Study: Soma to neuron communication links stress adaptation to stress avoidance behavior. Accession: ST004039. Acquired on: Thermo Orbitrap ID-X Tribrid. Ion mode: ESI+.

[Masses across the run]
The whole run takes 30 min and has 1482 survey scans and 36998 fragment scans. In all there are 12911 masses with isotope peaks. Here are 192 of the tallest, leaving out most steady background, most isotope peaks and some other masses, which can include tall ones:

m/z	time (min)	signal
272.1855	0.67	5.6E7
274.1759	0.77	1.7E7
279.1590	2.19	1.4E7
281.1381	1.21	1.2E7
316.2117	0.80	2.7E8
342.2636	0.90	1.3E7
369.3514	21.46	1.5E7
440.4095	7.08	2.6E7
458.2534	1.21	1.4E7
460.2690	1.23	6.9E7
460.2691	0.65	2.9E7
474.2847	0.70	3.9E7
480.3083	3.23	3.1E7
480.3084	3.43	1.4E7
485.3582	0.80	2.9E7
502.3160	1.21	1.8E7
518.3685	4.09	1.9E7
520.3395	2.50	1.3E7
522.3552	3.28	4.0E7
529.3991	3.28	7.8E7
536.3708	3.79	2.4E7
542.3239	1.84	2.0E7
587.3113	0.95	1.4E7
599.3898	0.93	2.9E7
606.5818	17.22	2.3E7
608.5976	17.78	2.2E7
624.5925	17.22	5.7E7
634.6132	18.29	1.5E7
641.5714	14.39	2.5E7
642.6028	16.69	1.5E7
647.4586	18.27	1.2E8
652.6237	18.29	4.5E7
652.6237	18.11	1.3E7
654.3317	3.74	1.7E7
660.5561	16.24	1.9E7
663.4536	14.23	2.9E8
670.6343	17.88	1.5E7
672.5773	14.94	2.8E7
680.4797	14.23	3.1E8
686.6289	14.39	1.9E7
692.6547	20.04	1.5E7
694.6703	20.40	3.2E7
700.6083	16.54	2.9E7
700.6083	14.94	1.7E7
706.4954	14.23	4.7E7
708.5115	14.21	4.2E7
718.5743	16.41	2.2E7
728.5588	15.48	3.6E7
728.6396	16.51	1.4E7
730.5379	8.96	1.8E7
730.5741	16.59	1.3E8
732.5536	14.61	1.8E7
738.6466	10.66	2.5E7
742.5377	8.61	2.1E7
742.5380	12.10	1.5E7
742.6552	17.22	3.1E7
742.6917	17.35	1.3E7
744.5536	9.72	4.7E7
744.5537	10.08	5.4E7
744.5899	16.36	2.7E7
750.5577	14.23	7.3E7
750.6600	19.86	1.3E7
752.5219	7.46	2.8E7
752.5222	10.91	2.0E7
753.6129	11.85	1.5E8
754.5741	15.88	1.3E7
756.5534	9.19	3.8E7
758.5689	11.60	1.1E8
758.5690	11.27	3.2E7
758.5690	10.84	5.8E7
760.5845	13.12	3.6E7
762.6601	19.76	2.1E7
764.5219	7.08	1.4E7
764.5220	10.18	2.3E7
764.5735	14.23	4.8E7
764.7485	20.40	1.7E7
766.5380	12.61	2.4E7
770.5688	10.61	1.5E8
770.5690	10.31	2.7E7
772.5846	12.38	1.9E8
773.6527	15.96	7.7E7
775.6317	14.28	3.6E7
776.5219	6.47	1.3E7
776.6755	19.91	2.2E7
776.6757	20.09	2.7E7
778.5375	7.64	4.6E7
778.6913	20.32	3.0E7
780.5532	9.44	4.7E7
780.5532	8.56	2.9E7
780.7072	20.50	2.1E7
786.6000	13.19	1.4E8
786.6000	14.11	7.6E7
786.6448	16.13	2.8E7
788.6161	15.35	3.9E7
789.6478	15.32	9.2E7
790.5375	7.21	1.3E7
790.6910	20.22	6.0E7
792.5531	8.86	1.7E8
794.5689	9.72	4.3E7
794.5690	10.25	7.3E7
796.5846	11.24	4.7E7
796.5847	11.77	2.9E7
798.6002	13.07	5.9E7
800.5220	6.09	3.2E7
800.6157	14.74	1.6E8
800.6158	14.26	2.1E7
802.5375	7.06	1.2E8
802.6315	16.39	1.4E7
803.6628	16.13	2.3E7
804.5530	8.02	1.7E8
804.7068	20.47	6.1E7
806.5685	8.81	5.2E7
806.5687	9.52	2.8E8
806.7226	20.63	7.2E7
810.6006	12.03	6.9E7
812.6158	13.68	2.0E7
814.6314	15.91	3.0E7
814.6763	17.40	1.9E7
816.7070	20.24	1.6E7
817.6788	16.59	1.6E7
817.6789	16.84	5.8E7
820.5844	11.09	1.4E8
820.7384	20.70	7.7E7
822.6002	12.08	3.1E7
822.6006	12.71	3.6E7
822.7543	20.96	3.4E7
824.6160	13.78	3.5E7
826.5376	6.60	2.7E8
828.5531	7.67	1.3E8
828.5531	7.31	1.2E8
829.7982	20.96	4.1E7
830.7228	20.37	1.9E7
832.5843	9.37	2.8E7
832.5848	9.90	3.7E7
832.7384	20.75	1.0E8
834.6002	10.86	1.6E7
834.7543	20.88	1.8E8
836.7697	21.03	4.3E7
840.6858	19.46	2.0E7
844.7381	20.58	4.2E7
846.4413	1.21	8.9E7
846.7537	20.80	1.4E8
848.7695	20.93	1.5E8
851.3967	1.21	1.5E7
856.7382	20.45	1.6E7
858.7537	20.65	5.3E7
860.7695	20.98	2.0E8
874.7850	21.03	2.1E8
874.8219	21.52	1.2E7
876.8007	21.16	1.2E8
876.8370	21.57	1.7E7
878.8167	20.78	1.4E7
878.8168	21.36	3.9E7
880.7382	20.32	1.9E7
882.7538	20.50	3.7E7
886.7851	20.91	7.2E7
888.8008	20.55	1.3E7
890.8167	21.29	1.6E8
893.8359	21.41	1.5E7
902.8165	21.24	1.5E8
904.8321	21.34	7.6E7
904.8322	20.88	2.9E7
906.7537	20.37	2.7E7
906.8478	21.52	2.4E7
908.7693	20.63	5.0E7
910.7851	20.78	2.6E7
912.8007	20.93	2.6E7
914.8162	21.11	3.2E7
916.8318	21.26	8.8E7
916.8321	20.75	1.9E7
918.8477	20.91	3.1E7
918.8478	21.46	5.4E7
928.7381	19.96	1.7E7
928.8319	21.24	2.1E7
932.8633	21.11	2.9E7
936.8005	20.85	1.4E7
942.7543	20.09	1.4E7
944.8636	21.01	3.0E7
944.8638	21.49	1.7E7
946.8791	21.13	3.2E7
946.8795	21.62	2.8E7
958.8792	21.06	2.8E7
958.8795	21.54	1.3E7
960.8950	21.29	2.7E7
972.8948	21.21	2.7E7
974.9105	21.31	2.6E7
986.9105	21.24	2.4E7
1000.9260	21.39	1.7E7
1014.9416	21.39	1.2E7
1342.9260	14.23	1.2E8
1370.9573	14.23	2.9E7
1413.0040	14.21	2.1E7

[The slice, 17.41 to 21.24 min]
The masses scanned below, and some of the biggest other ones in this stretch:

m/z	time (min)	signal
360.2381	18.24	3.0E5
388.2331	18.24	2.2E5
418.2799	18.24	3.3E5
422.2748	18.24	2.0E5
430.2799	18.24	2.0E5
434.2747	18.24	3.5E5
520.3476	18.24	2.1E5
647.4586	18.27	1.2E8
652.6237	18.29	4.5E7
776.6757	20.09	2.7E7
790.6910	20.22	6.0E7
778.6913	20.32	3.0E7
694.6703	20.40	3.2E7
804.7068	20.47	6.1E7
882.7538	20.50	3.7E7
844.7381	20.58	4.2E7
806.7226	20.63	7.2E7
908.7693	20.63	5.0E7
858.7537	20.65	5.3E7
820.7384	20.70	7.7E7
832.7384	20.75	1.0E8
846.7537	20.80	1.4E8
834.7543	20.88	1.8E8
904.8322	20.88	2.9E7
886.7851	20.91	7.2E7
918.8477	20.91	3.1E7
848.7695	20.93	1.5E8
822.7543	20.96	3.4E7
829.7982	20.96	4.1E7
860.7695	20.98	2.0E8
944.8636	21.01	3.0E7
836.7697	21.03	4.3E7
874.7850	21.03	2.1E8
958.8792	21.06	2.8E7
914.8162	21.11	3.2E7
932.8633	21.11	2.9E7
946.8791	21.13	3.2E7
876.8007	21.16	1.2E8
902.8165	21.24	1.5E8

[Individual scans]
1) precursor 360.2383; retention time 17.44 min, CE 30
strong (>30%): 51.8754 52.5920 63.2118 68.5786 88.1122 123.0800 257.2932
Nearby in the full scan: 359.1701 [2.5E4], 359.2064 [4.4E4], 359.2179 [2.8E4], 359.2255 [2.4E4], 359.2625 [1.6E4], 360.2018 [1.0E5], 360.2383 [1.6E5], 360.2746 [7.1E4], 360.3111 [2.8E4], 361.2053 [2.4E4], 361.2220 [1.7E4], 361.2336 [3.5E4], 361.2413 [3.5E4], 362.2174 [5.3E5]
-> Best ion formula, uncertain: C18H34NO6+. Another ion of the same compound would help confirm this. Much of the strong signal is not assigned to this ion. The spectrum may be mixed.

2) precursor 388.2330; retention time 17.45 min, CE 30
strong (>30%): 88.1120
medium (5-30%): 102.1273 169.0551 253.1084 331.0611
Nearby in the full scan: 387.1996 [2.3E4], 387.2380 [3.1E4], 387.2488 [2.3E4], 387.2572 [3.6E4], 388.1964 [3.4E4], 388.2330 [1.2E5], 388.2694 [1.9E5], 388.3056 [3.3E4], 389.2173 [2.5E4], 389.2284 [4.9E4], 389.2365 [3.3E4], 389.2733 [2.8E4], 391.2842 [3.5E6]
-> Best ion formula, uncertain: C19H34NO7+. Another ion of the same compound would help confirm this. Confidence 0.71. The spectrum may be mixed.
Peak assignments:
- m/z 88.1120 C5H14N+
- m/z 102.1273 C6H16N+

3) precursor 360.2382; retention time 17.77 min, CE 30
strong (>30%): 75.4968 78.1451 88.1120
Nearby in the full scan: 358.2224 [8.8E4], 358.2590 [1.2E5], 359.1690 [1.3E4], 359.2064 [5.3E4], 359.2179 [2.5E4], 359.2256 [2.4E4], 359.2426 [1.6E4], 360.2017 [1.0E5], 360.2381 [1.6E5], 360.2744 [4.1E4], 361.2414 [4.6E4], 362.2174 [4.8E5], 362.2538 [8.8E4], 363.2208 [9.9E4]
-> Best ion formula, uncertain: C18H34NO6+. This scan alone may not settle the call. Confidence 0.88.
Peak assignments:
- m/z 88.1120 C5H14N+

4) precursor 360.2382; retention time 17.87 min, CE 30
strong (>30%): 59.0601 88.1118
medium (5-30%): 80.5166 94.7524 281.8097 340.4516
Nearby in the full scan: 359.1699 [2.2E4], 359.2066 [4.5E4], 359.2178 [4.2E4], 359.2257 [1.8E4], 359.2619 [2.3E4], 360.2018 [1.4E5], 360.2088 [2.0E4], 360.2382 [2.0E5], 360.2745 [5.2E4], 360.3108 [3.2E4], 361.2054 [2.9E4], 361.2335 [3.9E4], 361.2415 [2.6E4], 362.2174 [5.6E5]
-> Best ion formula, uncertain: C18H34NO6+. This scan alone may not settle the call. Much of the strong signal is not assigned to this ion. The spectrum may be mixed.

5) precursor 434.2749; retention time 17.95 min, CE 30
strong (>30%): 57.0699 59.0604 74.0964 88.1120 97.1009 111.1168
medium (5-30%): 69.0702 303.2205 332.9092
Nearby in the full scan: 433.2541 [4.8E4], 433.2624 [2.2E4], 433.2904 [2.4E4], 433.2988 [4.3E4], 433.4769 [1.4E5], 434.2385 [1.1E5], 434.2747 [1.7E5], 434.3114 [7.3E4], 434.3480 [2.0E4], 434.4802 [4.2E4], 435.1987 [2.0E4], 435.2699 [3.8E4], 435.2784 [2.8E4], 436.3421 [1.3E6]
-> Low-mass fragments fit 111.1168 C8H15+, 97.1009 C7H13+, 88.1120 C5H14N+, 74.0964 C4H12N+, 59.0604 C2H7N2+, 57.0699 C4H9+. Formula: undetermined. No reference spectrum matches. The spectrum may be mixed.

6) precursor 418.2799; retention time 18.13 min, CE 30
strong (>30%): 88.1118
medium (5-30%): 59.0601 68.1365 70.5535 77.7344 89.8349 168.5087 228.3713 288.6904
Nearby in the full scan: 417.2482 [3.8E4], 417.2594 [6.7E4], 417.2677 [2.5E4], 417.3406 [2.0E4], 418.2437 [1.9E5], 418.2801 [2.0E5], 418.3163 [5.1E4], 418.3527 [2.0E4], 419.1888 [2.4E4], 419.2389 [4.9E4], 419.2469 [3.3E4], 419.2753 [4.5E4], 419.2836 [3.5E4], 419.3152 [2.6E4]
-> Best ion formula, uncertain: C21H40NO7+. This scan alone may not settle the call. Much of the strong signal is not assigned to this ion. The spectrum may be mixed.

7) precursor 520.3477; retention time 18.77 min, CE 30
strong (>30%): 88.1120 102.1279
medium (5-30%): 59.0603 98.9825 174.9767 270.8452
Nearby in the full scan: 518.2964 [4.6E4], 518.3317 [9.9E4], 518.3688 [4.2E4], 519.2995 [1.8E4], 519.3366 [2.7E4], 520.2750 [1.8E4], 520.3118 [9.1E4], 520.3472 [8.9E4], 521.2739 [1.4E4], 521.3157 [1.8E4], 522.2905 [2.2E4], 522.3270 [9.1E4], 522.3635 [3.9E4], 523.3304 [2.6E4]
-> Low-mass fragments fit 102.1279 C6H16N+, 88.1120 C5H14N+, 59.0603 C2H7N2+. Formula: undetermined. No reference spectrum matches. The spectrum may be mixed.

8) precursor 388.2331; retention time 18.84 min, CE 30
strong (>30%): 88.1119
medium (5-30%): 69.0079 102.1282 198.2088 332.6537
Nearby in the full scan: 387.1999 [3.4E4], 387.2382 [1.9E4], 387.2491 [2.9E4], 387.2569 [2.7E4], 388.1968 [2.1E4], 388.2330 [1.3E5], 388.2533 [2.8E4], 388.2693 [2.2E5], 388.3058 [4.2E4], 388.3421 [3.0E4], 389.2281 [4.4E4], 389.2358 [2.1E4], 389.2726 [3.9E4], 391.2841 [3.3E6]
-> Best ion formula, uncertain: C19H34NO7+. This scan alone may not settle the call. Confidence 0.84. The spectrum may be mixed.
Peak assignments:
- m/z 88.1119 C5H14N+
- m/z 102.1282 C6H16N+

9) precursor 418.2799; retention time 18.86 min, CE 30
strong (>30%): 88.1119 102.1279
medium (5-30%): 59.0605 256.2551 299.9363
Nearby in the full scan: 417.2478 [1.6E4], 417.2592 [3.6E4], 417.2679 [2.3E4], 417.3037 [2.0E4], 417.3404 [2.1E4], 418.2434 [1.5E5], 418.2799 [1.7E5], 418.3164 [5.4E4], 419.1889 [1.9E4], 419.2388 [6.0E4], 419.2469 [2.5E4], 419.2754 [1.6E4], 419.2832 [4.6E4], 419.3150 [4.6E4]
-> Best ion formula, uncertain: C21H40NO7+. This scan alone may not settle the call. Confidence 0.84. The spectrum may be mixed.
Peak assignments:
- m/z 88.1119 C5H14N+
- m/z 102.1279 C6H16N+

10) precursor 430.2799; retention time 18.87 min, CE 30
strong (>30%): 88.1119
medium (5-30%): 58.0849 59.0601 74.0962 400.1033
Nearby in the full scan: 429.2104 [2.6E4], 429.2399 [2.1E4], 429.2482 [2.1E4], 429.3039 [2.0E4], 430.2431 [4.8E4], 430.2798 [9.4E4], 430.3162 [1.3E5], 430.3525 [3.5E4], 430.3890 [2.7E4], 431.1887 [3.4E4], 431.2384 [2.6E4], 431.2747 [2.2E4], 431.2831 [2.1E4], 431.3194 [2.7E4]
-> Low-mass fragments fit 88.1119 C5H14N+, 74.0962 C4H12N+, 59.0601 C2H7N2+. Formula: undetermined. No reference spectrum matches. The spectrum may be mixed.

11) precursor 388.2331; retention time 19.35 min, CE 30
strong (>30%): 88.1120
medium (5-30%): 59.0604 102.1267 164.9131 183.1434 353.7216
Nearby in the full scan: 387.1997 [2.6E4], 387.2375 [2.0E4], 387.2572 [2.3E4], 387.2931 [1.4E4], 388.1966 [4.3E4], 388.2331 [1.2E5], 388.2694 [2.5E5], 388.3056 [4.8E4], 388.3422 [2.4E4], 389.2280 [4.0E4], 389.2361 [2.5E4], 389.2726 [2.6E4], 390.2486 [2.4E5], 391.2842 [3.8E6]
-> Best ion formula, uncertain: C19H34NO7+. Another ion of the same compound would help confirm this. Confidence 0.58. The spectrum may be mixed.
Peak assignments:
- m/z 88.1120 C5H14N+
- m/z 102.1267 C6H16N+

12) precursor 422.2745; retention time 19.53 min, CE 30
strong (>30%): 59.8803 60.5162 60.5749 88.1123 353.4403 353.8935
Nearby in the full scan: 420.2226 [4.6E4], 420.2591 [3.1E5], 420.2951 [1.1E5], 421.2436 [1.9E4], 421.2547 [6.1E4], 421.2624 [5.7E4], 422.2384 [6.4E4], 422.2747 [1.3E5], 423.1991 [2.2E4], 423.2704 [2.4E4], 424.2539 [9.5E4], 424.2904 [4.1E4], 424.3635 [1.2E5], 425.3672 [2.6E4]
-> Best ion formula, uncertain: C20H40NO8+. Another ion of the same compound would help confirm this. Much of the strong signal is not assigned to this ion.

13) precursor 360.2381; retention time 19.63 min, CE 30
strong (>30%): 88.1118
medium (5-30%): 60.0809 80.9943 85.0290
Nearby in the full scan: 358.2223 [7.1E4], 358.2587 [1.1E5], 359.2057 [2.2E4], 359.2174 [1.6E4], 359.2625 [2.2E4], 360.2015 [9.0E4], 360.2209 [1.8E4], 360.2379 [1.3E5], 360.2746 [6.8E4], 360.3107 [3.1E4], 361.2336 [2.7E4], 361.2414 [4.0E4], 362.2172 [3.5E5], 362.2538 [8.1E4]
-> Best ion formula, uncertain: C18H34NO6+. This scan alone may not settle the call. Confidence 0.86. The spectrum may be mixed.
Peak assignments:
- m/z 60.0809 C3H10N+
- m/z 85.0290 C4H5O2+
- m/z 88.1118 C5H14N+

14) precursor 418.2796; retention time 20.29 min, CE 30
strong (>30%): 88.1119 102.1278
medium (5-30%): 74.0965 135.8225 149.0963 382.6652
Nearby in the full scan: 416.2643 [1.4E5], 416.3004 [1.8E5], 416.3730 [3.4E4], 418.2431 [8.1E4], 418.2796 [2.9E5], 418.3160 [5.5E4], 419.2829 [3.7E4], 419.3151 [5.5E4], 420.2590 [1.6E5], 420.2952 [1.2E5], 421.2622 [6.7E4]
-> Best ion formula, uncertain: C21H40NO7+. This scan alone may not settle the call. Confidence 0.76.
Peak assignments:
- m/z 74.0965 C4H12N+
- m/z 88.1119 C5H14N+
- m/z 102.1278 C6H16N+
- m/z 149.0963 C10H13O+

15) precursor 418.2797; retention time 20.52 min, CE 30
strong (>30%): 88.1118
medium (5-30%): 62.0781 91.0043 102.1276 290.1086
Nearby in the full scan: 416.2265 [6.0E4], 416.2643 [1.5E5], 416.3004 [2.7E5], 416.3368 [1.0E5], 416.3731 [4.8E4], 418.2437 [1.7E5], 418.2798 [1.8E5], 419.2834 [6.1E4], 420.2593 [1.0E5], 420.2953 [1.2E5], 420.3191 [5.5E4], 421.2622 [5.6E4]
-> Best ion formula, uncertain: C21H40NO7+. Another ion of the same compound would help confirm this. Confidence 0.62.
Peak assignments:
- m/z 88.1118 C5H14N+
- m/z 102.1276 C6H16N+

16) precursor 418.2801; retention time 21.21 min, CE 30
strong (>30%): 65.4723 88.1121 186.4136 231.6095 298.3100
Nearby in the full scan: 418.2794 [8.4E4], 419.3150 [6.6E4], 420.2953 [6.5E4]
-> Best ion formula, uncertain: C21H40NO7+. Another ion of the same compound would help confirm this. Confidence 0.79.
Peak assignments:
- m/z 88.1121 C5H14N+

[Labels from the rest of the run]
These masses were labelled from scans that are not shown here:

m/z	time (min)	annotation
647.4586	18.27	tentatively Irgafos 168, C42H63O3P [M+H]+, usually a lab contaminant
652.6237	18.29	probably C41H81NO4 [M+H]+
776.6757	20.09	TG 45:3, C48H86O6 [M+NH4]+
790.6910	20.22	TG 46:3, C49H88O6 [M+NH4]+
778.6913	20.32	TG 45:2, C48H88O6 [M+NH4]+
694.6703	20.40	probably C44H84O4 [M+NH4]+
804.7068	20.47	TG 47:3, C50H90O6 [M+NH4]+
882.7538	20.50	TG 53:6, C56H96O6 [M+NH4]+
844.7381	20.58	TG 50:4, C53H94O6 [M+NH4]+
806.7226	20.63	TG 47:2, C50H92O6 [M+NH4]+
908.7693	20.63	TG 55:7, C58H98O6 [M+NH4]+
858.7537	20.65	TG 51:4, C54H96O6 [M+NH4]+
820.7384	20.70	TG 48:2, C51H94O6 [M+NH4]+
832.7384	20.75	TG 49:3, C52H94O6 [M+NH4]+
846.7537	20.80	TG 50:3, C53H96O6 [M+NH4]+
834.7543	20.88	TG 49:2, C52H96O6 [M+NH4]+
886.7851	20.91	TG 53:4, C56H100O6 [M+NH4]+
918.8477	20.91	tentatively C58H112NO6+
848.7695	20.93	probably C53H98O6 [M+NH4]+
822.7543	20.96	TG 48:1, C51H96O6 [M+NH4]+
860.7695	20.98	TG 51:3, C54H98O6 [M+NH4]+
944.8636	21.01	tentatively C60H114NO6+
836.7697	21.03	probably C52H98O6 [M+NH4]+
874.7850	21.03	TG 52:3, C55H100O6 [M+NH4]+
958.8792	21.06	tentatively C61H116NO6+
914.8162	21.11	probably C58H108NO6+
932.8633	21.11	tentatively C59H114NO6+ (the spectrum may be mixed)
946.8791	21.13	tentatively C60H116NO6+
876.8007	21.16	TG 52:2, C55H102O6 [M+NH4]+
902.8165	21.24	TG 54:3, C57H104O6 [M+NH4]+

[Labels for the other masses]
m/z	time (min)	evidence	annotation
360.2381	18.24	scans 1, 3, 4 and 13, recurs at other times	tentatively C18H34NO6+ (the spectrum may be mixed) (perhaps background, or a peak's tail)
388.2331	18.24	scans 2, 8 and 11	tentatively C19H34NO7+ (the spectrum may be mixed)
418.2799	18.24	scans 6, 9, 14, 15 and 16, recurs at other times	tentatively C21H40NO7+ (the spectrum may be mixed) (perhaps background, or a peak's tail)
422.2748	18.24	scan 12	tentatively C20H40NO8+ (the spectrum may be mixed)
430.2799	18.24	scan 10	unlabelled
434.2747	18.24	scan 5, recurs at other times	unlabelled (perhaps background, or a peak's tail)
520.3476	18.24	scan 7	unlabelled
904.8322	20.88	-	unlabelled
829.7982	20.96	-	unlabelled